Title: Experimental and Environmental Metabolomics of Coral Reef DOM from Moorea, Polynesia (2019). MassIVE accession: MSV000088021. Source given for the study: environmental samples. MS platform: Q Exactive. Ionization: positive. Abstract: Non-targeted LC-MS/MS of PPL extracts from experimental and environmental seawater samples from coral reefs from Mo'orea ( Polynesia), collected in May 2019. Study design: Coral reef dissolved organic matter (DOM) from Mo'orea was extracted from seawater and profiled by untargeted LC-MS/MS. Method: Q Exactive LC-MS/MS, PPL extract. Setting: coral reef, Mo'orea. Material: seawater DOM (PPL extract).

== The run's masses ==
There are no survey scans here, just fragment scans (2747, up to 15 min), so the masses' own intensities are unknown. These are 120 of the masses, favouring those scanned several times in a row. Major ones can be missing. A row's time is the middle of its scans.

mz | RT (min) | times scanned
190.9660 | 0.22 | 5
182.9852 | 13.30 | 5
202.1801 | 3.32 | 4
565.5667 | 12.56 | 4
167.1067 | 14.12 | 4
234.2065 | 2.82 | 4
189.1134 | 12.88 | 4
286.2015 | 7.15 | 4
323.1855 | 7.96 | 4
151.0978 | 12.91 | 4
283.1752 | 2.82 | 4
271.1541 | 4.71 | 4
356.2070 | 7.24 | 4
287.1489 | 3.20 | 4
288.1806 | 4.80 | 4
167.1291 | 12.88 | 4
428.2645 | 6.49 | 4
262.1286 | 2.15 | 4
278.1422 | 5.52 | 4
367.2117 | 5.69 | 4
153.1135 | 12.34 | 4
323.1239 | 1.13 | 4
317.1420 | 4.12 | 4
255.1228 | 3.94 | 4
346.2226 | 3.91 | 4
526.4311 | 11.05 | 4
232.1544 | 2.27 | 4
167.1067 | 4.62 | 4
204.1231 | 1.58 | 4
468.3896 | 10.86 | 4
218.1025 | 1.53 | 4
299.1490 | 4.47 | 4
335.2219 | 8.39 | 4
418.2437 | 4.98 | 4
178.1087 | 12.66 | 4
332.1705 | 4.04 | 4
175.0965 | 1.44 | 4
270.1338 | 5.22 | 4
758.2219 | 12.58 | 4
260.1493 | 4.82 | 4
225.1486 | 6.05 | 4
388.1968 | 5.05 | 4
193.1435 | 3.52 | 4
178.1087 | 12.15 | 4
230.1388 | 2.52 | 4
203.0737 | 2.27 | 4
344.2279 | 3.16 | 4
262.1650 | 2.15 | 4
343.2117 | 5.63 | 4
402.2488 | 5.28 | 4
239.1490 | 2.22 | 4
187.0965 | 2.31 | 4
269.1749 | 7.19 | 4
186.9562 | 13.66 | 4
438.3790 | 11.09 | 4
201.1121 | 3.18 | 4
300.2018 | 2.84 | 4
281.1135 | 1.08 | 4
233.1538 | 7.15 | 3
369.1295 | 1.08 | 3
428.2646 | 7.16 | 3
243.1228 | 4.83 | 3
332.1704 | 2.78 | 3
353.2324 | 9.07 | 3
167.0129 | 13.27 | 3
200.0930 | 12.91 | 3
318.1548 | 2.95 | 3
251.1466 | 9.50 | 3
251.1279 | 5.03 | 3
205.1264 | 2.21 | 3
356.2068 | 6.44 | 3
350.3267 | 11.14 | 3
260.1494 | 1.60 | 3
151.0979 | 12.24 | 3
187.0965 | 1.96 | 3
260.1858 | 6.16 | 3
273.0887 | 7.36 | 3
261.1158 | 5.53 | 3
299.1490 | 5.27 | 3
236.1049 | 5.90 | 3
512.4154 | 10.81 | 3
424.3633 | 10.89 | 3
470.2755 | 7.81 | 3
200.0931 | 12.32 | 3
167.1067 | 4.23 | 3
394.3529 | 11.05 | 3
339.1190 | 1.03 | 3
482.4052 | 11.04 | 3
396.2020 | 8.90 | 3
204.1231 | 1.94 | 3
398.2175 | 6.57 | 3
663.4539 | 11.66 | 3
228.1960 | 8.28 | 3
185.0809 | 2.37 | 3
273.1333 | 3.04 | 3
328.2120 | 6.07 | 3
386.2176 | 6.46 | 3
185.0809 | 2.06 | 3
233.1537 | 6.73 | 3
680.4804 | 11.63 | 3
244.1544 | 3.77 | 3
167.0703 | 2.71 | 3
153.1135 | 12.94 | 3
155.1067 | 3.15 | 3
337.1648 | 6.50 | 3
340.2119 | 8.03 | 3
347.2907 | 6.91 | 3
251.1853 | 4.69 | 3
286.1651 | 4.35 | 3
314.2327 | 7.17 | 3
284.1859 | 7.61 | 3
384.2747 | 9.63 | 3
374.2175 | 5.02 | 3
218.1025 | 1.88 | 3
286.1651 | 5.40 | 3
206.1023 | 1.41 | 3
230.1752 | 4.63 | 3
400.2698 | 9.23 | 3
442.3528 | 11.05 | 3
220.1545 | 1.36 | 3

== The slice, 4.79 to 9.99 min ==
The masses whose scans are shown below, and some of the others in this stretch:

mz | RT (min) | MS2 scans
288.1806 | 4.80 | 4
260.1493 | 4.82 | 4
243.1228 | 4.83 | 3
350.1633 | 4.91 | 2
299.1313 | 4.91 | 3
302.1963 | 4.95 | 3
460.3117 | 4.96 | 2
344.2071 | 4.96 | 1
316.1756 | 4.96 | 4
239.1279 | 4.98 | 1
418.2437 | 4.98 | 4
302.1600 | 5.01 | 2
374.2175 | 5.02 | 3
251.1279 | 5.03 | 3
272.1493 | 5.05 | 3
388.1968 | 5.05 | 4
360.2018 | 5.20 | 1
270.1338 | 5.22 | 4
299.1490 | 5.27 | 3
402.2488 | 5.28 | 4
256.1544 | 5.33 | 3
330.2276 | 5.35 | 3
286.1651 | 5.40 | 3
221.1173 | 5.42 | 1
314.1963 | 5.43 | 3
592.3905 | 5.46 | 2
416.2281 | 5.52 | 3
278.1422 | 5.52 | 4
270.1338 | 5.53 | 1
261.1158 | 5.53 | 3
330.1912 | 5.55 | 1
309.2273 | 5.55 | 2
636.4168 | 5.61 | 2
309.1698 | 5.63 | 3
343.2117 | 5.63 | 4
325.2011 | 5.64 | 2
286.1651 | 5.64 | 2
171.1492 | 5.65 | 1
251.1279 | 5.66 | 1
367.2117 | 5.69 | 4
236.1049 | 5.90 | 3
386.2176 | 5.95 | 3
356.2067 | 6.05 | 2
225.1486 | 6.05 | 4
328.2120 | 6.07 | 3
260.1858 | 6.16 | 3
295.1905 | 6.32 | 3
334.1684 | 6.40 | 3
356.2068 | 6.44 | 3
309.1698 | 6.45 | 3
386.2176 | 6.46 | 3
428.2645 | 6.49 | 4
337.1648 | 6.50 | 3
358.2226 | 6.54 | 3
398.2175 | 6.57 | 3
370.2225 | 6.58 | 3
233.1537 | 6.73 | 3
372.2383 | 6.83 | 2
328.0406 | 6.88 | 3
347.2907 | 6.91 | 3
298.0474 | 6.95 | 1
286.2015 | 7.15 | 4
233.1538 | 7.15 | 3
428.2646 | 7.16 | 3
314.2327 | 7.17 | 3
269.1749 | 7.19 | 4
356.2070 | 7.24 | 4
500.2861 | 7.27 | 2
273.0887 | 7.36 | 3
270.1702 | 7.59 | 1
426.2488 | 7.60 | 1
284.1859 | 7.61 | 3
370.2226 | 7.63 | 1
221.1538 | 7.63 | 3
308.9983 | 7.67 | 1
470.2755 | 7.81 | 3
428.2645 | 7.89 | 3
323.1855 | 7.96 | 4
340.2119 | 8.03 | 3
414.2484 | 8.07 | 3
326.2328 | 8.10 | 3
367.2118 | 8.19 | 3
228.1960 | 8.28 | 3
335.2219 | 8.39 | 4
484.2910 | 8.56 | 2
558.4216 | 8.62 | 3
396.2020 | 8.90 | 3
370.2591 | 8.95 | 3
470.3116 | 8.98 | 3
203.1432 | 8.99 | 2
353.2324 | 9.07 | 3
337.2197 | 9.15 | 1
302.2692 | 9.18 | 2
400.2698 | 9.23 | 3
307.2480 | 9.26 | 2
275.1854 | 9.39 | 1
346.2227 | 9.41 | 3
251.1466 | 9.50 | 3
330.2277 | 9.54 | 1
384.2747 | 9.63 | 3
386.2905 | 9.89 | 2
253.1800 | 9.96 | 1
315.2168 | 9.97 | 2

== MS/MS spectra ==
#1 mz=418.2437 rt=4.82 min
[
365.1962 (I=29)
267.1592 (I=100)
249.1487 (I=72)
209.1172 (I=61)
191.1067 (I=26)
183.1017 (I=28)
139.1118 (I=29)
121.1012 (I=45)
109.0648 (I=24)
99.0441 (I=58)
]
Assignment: Likely formula C20H32O8 ([M+NH4]+, ion C20H36NO8+). (p = 0.96).
Assigned peaks: 99.0441 = C5H7O2+ | 109.0648 = C7H9O+ | 139.1118 = C9H15O+ | 183.1017 = C10H15O3+ | 191.1067 = C12H15O2+ | 209.1172 = C12H17O3+ | 267.1592 = C15H23O4+ | 365.1962 = C20H29O6+

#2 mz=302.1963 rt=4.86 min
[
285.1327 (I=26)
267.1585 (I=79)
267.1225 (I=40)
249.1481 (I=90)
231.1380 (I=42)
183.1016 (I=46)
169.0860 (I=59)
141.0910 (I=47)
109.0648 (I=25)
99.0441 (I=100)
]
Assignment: Composition C15H28NO5+; not identified further. (p = 1.00).
Assigned peaks: 99.0441 = C5H7O2+ | 109.0648 = C7H9O+ | 141.0910 = C8H13O2+ | 169.0860 = C9H13O3+ | 183.1016 = C10H15O3+ | 231.1380 = C15H19O2+ | 249.1481 = C15H21O3+ | 267.1585 = C15H23O4+

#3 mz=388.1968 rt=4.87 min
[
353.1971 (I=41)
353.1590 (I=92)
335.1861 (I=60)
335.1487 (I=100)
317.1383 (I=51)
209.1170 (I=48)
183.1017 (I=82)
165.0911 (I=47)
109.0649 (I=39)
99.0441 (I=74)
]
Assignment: Likely formula C18H26O8 ([M+NH4]+, ion C18H30NO8+). (p = 0.91).
Assigned peaks: 99.0441 = C5H7O2+ | 109.0649 = C7H9O+ | 165.0911 = C10H13O2+ | 183.1017 = C10H15O3+ | 209.1170 = C12H17O3+ | 317.1383 = C18H21O5+ | 335.1487 = C18H23O6+ | 353.1590 = C18H25O7+

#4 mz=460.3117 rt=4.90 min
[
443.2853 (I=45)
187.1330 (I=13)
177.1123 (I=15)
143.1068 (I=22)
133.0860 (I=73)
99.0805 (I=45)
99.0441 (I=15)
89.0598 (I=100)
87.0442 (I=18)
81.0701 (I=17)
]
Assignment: Likely formula C20H42O10 ([M+NH4]+, ion C20H46NO10+). (p = 0.93). Likely class: Organooxygen compounds.
Assigned peaks: 81.0701 = C6H9+ | 87.0442 = C4H7O2+ | 89.0598 = C4H9O2+ | 99.0441 = C5H7O2+ | 99.0805 = C6H11O+ | 143.1068 = C8H15O2+ | 177.1123 = C8H17O4+ | 187.1330 = C10H19O3+ | 443.2853 = C20H43O10+

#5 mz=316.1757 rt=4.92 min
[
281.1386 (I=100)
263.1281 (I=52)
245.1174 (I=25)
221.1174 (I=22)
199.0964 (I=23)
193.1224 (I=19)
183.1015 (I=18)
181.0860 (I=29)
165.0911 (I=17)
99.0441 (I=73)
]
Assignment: Likely formula C15H22O6 ([M+NH4]+, ion C15H26NO6+). (p = 0.98).
Assigned peaks: 99.0441 = C5H7O2+ | 165.0911 = C10H13O2+ | 181.0860 = C10H13O3+ | 183.1015 = C10H15O3+ | 193.1224 = C12H17O2+ | 199.0964 = C10H15O4+ | 221.1174 = C13H17O3+ | 245.1174 = C15H17O3+ | 263.1281 = C15H19O4+ | 281.1386 = C15H21O5+

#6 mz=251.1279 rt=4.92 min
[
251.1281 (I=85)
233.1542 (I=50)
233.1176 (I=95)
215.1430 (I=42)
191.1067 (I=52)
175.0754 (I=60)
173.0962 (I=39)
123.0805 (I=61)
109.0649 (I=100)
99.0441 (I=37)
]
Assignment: Composition C14H19O4+; not identified further. (p = 1.00).
Assigned peaks: 99.0441 = C5H7O2+ | 109.0649 = C7H9O+ | 173.0962 = C12H13O+ | 175.0754 = C11H11O2+ | 191.1067 = C12H15O2+ | 233.1176 = C14H17O3+ | 251.1281 = precursor

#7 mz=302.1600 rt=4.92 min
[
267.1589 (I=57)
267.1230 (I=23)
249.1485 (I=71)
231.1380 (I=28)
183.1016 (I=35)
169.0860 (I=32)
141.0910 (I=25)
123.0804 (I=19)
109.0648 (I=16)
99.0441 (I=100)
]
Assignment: Likely formula C14H20O6 ([M+NH4]+, ion C14H24NO6+). (p = 0.97).
Assigned peaks: 99.0441 = C5H7O2+ | 109.0648 = C7H9O+ | 141.0910 = C8H13O2+ | 169.0860 = C9H13O3+ | 183.1016 = C10H15O3+ | 267.1230 = C14H19O5+

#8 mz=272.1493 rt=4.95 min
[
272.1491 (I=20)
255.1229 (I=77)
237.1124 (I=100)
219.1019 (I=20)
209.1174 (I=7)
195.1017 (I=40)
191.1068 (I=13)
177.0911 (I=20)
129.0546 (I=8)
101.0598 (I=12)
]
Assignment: Likely formula C13H18O5 ([M+NH4]+, ion C13H22NO5+). (p = 0.99).
Assigned peaks: 101.0598 = C5H9O2+ | 129.0546 = C6H9O3+ | 177.0911 = C11H13O2+ | 191.1068 = C12H15O2+ | 195.1017 = C11H15O3+ | 209.1174 = C12H17O3+ | 219.1019 = C13H15O3+ | 237.1124 = C13H17O4+ | 255.1229 = C13H19O5+ | 272.1491 = precursor

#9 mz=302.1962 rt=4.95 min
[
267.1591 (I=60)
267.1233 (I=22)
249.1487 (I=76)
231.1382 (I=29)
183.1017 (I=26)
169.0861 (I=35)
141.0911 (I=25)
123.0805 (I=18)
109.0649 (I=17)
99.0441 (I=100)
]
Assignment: Likely formula C15H24O5 ([M+NH4]+, ion C15H28NO5+). (p = 0.99).
Assigned peaks: 99.0441 = C5H7O2+ | 109.0649 = C7H9O+ | 141.0911 = C8H13O2+ | 169.0861 = C9H13O3+ | 183.1017 = C10H15O3+ | 231.1382 = C15H19O2+ | 249.1487 = C15H21O3+ | 267.1591 = C15H23O4+

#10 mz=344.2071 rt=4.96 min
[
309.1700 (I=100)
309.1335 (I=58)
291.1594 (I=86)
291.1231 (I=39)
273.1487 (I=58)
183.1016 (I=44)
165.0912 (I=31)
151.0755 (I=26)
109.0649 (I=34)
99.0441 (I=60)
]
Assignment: Likely formula C17H26O6 ([M+NH4]+, ion C17H30NO6+). (p = 0.97).
Assigned peaks: 99.0441 = C5H7O2+ | 109.0649 = C7H9O+ | 151.0755 = C9H11O2+ | 165.0912 = C10H13O2+ | 183.1016 = C10H15O3+ | 273.1487 = C17H21O3+ | 291.1594 = C17H23O4+ | 309.1700 = C17H25O5+

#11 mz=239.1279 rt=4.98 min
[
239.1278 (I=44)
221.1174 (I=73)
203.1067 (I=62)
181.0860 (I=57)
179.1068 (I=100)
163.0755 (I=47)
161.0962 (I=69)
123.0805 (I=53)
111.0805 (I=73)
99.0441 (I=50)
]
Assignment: Composition C13H19O4+; not identified further. (p = 1.00).
Assigned peaks: 99.0441 = C5H7O2+ | 111.0805 = C7H11O+ | 161.0962 = C11H13O+ | 163.0755 = C10H11O2+ | 179.1068 = C11H15O2+ | 181.0860 = C10H13O3+ | 203.1067 = C13H15O2+ | 221.1174 = C13H17O3+ | 239.1278 = precursor

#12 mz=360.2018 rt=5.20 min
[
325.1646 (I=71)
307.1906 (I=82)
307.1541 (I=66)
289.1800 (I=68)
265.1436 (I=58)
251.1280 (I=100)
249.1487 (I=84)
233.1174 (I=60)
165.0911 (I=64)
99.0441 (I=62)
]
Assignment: Ion formula probably C17H30NO7+. (p = 0.69).
Assigned peaks: 99.0441 = C5H7O2+ | 165.0911 = C10H13O2+ | 233.1174 = C14H17O3+ | 249.1487 = C15H21O3+ | 251.1280 = C14H19O4+ | 265.1436 = C15H21O4+ | 307.1541 = C17H23O5+ | 325.1646 = C17H25O6+

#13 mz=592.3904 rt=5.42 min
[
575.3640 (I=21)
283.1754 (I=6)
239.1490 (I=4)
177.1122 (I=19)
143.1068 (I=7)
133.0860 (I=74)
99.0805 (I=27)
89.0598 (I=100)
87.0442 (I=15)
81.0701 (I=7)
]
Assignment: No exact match. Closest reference: dodecaethylene glycol, OCCOCCOCCOCCOCCOCCOCCOCCOCCOCCOCCOCCO ([M+NH4]+ 564.3590), shifted by +28.0313 (+C2H4). Ion C26H58NO13+, neutral C26H54O13. The formula is firmer than the structure.
Assigned peaks: 87.0442 = C4H7O2+ | 89.0598 = C4H9O2+ | 177.1122 = C8H17O4+ | 575.3640 = C26H55O13+

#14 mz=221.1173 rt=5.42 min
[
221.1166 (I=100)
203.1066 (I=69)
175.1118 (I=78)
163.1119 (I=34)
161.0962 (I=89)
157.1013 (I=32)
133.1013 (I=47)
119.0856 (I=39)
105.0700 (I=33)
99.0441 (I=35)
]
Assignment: Composition C13H17O3+; not identified further. (p = 1.00).
Assigned peaks: 99.0441 = C5H7O2+ | 105.0700 = C8H9+ | 119.0856 = C9H11+ | 157.1013 = C12H13+ | 161.0962 = C11H13O+ | 163.1119 = C11H15O+ | 175.1118 = C12H15O+ | 203.1066 = C13H15O2+ | 221.1166 = precursor

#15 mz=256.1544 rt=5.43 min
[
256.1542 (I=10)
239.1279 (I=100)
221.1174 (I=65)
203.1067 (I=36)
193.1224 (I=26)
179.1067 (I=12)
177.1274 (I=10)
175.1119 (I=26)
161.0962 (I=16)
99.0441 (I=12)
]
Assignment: Level 3: related to the [M+NH4]+ ion of Ambrosic acid, C=C(C(=O)O)C1CC2(C)C(=O)CCC23OC1CC3C, with -C2H2 (-26.0157 Da). Formula C13H18O4, [M+NH4]+. Likely change: C2H2 fewer. The link is tentative.
Assigned peaks: 99.0441 = C5H7O2+ | 161.0962 = C11H13O+ | 175.1119 = C12H15O+ | 177.1274 = C12H17O+ | 193.1224 = C12H17O2+ | 203.1067 = C13H15O2+ | 221.1174 = C13H17O3+ | 239.1279 = C13H19O4+ | 256.1542 = precursor

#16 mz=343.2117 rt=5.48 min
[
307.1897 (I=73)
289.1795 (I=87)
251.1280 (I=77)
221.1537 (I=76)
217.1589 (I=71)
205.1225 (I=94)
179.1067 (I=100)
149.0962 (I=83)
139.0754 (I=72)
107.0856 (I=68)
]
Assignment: Composition C18H31O6+; not identified further. (p = 1.00).
Assigned peaks: 107.0856 = C8H11+ | 139.0754 = C8H11O2+ | 179.1067 = C11H15O2+ | 217.1589 = C15H21O+ | 221.1537 = C14H21O2+ | 289.1795 = C18H25O3+ | 307.1897 = C18H27O4+

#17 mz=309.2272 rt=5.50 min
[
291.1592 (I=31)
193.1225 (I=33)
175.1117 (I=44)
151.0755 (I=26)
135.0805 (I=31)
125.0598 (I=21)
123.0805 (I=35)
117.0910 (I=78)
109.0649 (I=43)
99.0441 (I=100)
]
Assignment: Likely formula C15H32O6 ([M+H]+, ion C15H33O6+). (p = 0.93).
Assigned peaks: 99.0441 = C5H7O2+ | 109.0649 = C7H9O+ | 117.0910 = C6H13O2+ | 125.0598 = C7H9O2+ | 151.0755 = C9H11O2+ | 193.1225 = C12H17O2+

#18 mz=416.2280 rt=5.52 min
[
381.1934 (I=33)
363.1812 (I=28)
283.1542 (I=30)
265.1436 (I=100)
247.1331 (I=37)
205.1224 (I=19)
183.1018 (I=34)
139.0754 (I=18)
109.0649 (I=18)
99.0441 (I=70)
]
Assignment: Likely formula C20H30O8 ([M+NH4]+, ion C20H34NO8+). (p = 0.97).
Assigned peaks: 99.0441 = C5H7O2+ | 109.0649 = C7H9O+ | 139.0754 = C8H11O2+ | 183.1018 = C10H15O3+ | 205.1224 = C13H17O2+ | 265.1436 = C15H21O4+ | 283.1542 = C15H23O5+ | 363.1812 = C20H27O6+

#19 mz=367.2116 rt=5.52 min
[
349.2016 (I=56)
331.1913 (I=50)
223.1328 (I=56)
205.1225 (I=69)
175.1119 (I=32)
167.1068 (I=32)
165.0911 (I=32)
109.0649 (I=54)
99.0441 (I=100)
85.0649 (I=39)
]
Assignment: Composition C20H31O6+; not identified further. (p = 0.97).
Assigned peaks: 85.0649 = C5H9O+ | 99.0441 = C5H7O2+ | 109.0649 = C7H9O+ | 165.0911 = C10H13O2+ | 167.1068 = C10H15O2+ | 175.1119 = C12H15O+ | 205.1225 = C13H17O2+ | 223.1328 = C13H19O3+ | 331.1913 = C20H27O4+ | 349.2016 = C20H29O5+

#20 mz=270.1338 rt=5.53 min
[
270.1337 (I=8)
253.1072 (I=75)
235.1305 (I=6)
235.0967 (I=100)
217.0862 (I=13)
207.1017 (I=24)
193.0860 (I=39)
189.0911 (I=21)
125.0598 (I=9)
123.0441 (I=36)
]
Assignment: Likely formula C13H16O5 ([M+NH4]+, ion C13H20NO5+). (p = 1.00).
Assigned peaks: 123.0441 = C7H7O2+ | 125.0598 = C7H9O2+ | 189.0911 = C12H13O2+ | 193.0860 = C11H13O3+ | 207.1017 = C12H15O3+ | 217.0862 = C13H13O3+ | 235.0967 = C13H15O4+ | 253.1072 = C13H17O5+ | 270.1337 = precursor

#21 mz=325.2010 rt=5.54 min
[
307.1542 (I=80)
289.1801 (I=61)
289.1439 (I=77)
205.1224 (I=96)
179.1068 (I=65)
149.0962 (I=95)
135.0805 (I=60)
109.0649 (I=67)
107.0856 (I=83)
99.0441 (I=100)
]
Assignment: Composition C18H29O5+; not identified further. (p = 1.00).
Assigned peaks: 99.0441 = C5H7O2+ | 107.0856 = C8H11+ | 109.0649 = C7H9O+ | 179.1068 = C11H15O2+ | 205.1224 = C13H17O2+ | 289.1801 = C18H25O3+

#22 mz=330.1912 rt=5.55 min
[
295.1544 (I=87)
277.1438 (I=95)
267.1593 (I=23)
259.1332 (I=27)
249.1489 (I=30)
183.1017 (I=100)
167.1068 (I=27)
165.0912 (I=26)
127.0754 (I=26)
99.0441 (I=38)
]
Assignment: Likely formula C16H24O6 ([M+NH4]+, ion C16H28NO6+). (p = 1.00).
Assigned peaks: 99.0441 = C5H7O2+ | 127.0754 = C7H11O2+ | 165.0912 = C10H13O2+ | 167.1068 = C10H15O2+ | 183.1017 = C10H15O3+ | 249.1489 = C15H21O3+ | 259.1332 = C16H19O3+ | 267.1593 = C15H23O4+ | 277.1438 = C16H21O4+ | 295.1544 = C16H23O5+

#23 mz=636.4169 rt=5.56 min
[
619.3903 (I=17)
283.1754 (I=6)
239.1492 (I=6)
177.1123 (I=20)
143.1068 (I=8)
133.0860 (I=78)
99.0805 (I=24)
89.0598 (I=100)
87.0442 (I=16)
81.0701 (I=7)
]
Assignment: Likely formula C28H58O14 ([M+NH4]+, ion C28H62NO14+). (p = 0.99).
Assigned peaks: 81.0701 = C6H9+ | 87.0442 = C4H7O2+ | 89.0598 = C4H9O2+ | 99.0805 = C6H11O+ | 143.1068 = C8H15O2+ | 177.1123 = C8H17O4+ | 239.1492 = C10H23O6+ | 283.1754 = C12H27O7+ | 619.3903 = C28H59O14+

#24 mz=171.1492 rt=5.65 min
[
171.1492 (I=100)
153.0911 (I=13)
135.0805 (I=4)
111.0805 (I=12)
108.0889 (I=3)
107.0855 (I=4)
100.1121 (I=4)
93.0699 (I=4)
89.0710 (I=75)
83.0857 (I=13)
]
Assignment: Likely formula C9H18N2O ([M+H]+, ion C9H19N2O+). (p = 0.97).
Assigned peaks: 83.0857 = C6H11+ | 89.0710 = C3H9N2O+ | 93.0699 = C7H9+ | 100.1121 = C6H14N+ | 107.0855 = C8H11+ | 111.0805 = C7H11O+ | 171.1492 = precursor

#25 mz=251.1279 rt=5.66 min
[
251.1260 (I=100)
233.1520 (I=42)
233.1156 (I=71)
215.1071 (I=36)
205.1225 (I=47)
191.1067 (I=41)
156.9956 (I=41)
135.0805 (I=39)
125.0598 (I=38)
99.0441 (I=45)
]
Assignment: Losses from the precursor: 2 H2O to 215.1071, CH2O2 to 205.1225, C2H4O2 to 191.1067. Fragments with one fitting formula: 125.0598 C7H9O2+, 99.0441 C5H7O2+.

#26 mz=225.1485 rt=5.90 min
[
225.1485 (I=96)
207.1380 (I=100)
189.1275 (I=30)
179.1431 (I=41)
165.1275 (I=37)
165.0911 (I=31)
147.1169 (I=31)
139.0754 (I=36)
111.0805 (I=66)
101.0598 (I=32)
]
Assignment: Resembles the [M+H-H2O]+ spectrum of 5-(6-Methyl-6-hydroxyheptyl)furan-2(5H)-one (CC(C)(O)CCCCCC1C=CC(=O)O1, m/z 195.1380); the precursor differs by +CH2O. Ion formula C13H21O3+. The link is tentative.
Assigned peaks: 111.0805 = C7H11O+ | 139.0754 = C8H11O2+ | 147.1169 = C11H15+ | 165.0911 = C10H13O2+ | 165.1275 = C11H17O+ | 179.1431 = C12H19O+ | 189.1275 = C13H17O+ | 207.1380 = C13H19O2+ | 225.1485 = precursor

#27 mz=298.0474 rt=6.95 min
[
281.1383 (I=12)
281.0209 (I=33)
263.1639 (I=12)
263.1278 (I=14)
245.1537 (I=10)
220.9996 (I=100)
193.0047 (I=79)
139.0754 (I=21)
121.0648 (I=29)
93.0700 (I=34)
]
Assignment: Losses from the precursor: NH3 to 281.0209. Fragments with one fitting formula: 139.0754 C8H11O2+, 121.0648 C8H9O+, 93.0700 C7H9+. Formula candidates: C13H13ClNO5+ 0.42.

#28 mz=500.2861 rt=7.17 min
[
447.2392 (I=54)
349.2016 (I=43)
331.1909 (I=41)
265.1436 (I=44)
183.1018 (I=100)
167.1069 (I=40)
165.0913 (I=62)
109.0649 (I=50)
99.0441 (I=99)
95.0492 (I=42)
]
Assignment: Likely formula C25H38O9 ([M+NH4]+, ion C25H42NO9+). (p = 0.90).
Assigned peaks: 95.0492 = C6H7O+ | 99.0441 = C5H7O2+ | 109.0649 = C7H9O+ | 165.0913 = C10H13O2+ | 167.1069 = C10H15O2+ | 183.1018 = C10H15O3+ | 265.1436 = C15H21O4+ | 349.2016 = C20H29O5+ | 447.2392 = C25H35O7+

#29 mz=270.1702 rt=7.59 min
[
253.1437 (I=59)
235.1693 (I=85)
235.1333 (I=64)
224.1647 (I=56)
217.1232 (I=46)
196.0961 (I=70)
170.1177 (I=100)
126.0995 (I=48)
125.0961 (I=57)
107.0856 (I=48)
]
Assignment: Composition C14H24NO4+; not identified further. (p = 0.97).
Assigned peaks: 107.0856 = C8H11+ | 125.0961 = C8H13O+ | 170.1177 = C9H16NO2+ | 196.0961 = C10H14NO3+ | 217.1232 = C14H17O2+ | 224.1647 = C13H22NO2+ | 235.1333 = C14H19O3+ | 253.1437 = C14H21O4+

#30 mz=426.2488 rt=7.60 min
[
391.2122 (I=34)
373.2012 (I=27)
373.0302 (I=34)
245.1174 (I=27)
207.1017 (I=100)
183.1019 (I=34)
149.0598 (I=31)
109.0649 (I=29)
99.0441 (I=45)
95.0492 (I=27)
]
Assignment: Likely formula C22H32O7 ([M+NH4]+, ion C22H36NO7+). (p = 0.98).
Assigned peaks: 95.0492 = C6H7O+ | 99.0441 = C5H7O2+ | 109.0649 = C7H9O+ | 149.0598 = C9H9O2+ | 183.1019 = C10H15O3+ | 207.1017 = C12H15O3+ | 373.2012 = C22H29O5+ | 391.2122 = C22H31O6+

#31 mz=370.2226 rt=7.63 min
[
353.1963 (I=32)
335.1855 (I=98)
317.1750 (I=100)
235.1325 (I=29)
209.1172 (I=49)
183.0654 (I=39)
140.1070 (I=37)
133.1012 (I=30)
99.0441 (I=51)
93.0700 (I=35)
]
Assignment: Composition C19H32NO6+; not identified further. (p = 1.00).
Assigned peaks: 93.0700 = C7H9+ | 99.0441 = C5H7O2+ | 183.0654 = C9H11O4+ | 209.1172 = C12H17O3+ | 235.1325 = C14H19O3+ | 317.1750 = C19H25O4+ | 335.1855 = C19H27O5+ | 353.1963 = C19H29O6+

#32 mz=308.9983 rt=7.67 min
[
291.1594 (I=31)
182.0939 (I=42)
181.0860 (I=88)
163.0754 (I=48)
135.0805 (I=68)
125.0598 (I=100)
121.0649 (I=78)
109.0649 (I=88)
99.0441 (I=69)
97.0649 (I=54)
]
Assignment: Fragments with one fitting formula: 99.0441 C5H7O2+, 97.0649 C6H9O+.

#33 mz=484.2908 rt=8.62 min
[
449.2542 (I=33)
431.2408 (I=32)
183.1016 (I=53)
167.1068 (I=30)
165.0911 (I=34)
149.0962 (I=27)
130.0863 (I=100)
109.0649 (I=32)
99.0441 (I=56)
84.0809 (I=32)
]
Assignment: Ion formula probably C25H42NO8+. (p = 0.82).
Assigned peaks: 84.0809 = C5H10N+ | 99.0441 = C5H7O2+ | 109.0649 = C7H9O+ | 130.0863 = C6H12NO2+ | 165.0911 = C10H13O2+ | 167.1068 = C10H15O2+ | 183.1016 = C10H15O3+ | 449.2542 = C25H37O7+

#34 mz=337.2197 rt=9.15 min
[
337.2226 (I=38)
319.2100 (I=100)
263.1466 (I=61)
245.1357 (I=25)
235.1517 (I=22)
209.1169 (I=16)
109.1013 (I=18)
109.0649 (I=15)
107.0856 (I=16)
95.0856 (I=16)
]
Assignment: The ion is best explained as C20H33O2S+.
Assigned peaks: 95.0856 = C7H11+ | 107.0856 = C8H11+ | 109.0649 = C7H9O+ | 109.1013 = C8H13+ | 235.1517 = C15H23S+ | 263.1466 = C16H23OS+ | 319.2100 = C20H31OS+ | 337.2226 = precursor

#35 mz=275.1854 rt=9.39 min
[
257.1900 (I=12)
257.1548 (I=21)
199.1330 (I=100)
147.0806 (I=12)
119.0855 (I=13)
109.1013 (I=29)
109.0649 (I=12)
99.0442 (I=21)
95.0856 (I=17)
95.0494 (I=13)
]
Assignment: Likely formula C14H26O5 ([M+H]+, ion C14H27O5+). (p = 0.84).
Assigned peaks: 95.0494 = C6H7O+ | 95.0856 = C7H11+ | 99.0442 = C5H7O2+ | 109.0649 = C7H9O+ | 109.1013 = C8H13+ | 119.0855 = C9H11+ | 147.0806 = C10H11O+ | 199.1330 = C11H19O3+

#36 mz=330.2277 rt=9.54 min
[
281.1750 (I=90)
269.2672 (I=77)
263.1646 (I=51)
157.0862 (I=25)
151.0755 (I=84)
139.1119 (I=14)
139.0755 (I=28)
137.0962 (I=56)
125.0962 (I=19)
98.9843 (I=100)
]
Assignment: Ion formula probably C17H32NO5+. (p = 0.57).
Assigned peaks: 125.0962 = C8H13O+ | 137.0962 = C9H13O+ | 139.0755 = C8H11O2+ | 139.1119 = C9H15O+ | 151.0755 = C9H11O2+ | 157.0862 = C8H13O3+ | 263.1646 = C16H23O3+ | 281.1750 = C16H25O4+

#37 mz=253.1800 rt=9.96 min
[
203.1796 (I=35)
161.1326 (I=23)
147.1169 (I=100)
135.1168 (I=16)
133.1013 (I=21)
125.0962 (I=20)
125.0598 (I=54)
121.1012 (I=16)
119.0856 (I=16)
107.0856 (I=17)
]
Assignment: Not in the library, but it fragments like b-Caryophyllene oxide (C=C1CCC2OC2(C)CCC2C1CC2(C)C) offset by +31.9898 = +O2. So [M+H]+ of C15H24O3. The formula is firmer than the structure.
Assigned peaks: 107.0856 = C8H11+ | 119.0856 = C9H11+ | 125.0598 = C7H9O2+ | 125.0962 = C8H13O+ | 135.1168 = C10H15+ | 147.1169 = C11H15+ | 161.1326 = C12H17+

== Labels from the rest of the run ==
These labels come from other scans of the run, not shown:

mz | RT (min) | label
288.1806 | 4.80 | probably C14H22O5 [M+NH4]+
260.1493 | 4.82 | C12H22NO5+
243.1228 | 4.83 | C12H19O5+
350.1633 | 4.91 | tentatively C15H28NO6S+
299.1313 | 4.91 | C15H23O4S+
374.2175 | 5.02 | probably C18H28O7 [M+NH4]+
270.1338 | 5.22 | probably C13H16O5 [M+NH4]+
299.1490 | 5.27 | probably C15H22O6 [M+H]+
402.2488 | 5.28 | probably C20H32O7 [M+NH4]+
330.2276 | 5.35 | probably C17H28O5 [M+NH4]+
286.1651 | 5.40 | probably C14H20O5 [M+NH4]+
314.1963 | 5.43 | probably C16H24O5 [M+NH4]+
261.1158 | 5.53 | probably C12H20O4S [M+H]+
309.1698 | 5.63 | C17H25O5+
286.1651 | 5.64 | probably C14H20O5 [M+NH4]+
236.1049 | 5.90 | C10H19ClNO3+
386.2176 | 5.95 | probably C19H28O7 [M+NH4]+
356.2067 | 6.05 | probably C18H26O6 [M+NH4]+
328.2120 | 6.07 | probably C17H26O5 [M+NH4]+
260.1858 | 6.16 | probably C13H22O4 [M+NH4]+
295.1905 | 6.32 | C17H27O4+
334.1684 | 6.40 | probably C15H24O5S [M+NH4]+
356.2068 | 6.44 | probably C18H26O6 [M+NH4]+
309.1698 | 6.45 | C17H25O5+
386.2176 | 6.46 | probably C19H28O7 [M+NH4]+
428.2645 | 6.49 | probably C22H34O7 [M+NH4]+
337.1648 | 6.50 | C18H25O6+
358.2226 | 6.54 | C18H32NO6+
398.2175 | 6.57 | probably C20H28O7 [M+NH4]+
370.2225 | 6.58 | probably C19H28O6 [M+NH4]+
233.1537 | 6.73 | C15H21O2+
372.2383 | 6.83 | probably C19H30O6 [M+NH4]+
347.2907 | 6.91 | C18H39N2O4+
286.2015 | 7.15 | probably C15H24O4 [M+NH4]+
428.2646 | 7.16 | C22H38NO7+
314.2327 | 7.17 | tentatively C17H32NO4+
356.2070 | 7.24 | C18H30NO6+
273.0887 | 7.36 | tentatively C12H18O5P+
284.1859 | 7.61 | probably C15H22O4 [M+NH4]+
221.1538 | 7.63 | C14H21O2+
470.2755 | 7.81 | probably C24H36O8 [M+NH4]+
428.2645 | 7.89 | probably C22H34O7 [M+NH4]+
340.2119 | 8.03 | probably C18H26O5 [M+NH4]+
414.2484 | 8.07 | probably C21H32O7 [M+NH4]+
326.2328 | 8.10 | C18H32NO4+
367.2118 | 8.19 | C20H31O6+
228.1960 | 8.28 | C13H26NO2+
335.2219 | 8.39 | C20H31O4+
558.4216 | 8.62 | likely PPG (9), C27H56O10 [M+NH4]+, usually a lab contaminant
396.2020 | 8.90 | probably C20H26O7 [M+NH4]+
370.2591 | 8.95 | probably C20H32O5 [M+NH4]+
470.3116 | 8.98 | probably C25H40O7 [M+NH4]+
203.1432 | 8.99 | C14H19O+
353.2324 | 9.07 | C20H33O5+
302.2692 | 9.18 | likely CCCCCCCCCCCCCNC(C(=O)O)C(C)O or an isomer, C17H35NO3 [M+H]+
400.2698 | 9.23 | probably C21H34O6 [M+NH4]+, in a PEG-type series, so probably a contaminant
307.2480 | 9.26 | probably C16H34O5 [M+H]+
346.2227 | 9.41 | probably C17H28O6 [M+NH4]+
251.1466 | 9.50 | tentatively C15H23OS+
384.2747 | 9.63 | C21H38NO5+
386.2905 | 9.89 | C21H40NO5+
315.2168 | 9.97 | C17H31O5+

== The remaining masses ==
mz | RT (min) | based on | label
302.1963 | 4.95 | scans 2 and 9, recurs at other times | probably C15H24O5 [M+NH4]+ (perhaps background, or a peak's tail)
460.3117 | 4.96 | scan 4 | probably C20H42O10 [M+NH4]+, in a PEG-type series, so probably a contaminant
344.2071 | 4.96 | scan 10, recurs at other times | probably C17H26O6 [M+NH4]+ (perhaps background, or a peak's tail)
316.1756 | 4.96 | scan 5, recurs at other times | probably C15H22O6 [M+NH4]+ (perhaps background, or a peak's tail)
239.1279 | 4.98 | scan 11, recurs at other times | C13H19O4+ (perhaps background, or a peak's tail)
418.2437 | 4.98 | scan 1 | probably C20H32O8 [M+NH4]+
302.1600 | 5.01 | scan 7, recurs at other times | probably C14H20O6 [M+NH4]+ (perhaps background, or a peak's tail)
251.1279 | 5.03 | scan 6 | C14H19O4+
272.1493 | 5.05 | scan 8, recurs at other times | probably C13H18O5 [M+NH4]+ (perhaps background, or a peak's tail)
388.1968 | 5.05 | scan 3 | probably C18H26O8 [M+NH4]+
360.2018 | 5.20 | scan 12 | tentatively C17H30NO7+
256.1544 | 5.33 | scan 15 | probably C13H18O4 [M+NH4]+
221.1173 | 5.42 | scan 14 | C13H17O3+
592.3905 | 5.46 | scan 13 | probably C26H54O13 [M+NH4]+, in a PEG-type series, so probably a contaminant
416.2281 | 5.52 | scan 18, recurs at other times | probably C20H30O8 [M+NH4]+ (perhaps background, or a peak's tail)
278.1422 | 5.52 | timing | probably [M+NH4]+ of the molecule that gives 261.1158 (C12H20O4S)
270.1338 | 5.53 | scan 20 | probably C13H16O5 [M+NH4]+
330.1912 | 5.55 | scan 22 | probably C16H24O6 [M+NH4]+
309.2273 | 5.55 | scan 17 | probably C15H32O6 [M+H]+
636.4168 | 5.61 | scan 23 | probably C28H58O14 [M+NH4]+, in a PEG-type series, so probably a contaminant
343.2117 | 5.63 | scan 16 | C18H31O6+
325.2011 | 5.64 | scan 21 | C18H29O5+
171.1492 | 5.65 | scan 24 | probably C9H18N2O [M+H]+
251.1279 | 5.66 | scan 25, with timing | probably [M+H-H2O]+ of the molecule that gives 286.1651 (C14H20O5)
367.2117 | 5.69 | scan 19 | C20H31O6+
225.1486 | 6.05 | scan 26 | C13H21O3+
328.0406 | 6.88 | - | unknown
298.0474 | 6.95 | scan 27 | unknown
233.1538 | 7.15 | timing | probably [M+H-2H2O]+ of the molecule that gives 286.2015 (C15H24O4)
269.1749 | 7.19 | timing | probably [M+H]+ of the molecule that gives 286.2015 (C15H24O4)
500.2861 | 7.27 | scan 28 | probably C25H38O9 [M+NH4]+
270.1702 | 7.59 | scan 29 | C14H24NO4+
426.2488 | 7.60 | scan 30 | probably C22H32O7 [M+NH4]+
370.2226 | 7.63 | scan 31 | C19H32NO6+
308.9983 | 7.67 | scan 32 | unknown
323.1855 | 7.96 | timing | probably [M+H]+ of the molecule that gives 340.2119 (C18H26O5)
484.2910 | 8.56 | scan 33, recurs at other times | tentatively C25H42NO8+ (perhaps background, or a peak's tail)
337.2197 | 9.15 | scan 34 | C20H33O2S+
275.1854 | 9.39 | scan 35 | probably C14H26O5 [M+H]+
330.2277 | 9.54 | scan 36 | tentatively C17H32NO5+
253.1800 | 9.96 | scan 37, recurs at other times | probably C15H24O3 [M+H]+ (perhaps background, or a peak's tail)

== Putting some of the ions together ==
- At 5.53 min, 2 masses probably come from one molecule, C12H20O4S: 261.1158 [M+H]+ and 278.1422 [M+NH4]+.
- At 5.64 min, 2 masses probably come from one molecule, C14H20O5: 286.1651 [M+NH4]+ and 251.1279 [M+H-H2O]+.
- At 7.15 min, 3 masses probably come from one molecule, C15H24O4: 286.2015 [M+NH4]+, 269.1749 [M+H]+ and 233.1538 [M+H-2H2O]+.
- At 8.03 min, 2 masses probably come from one molecule, C18H26O5: 340.2119 [M+NH4]+ and 323.1855 [M+H]+.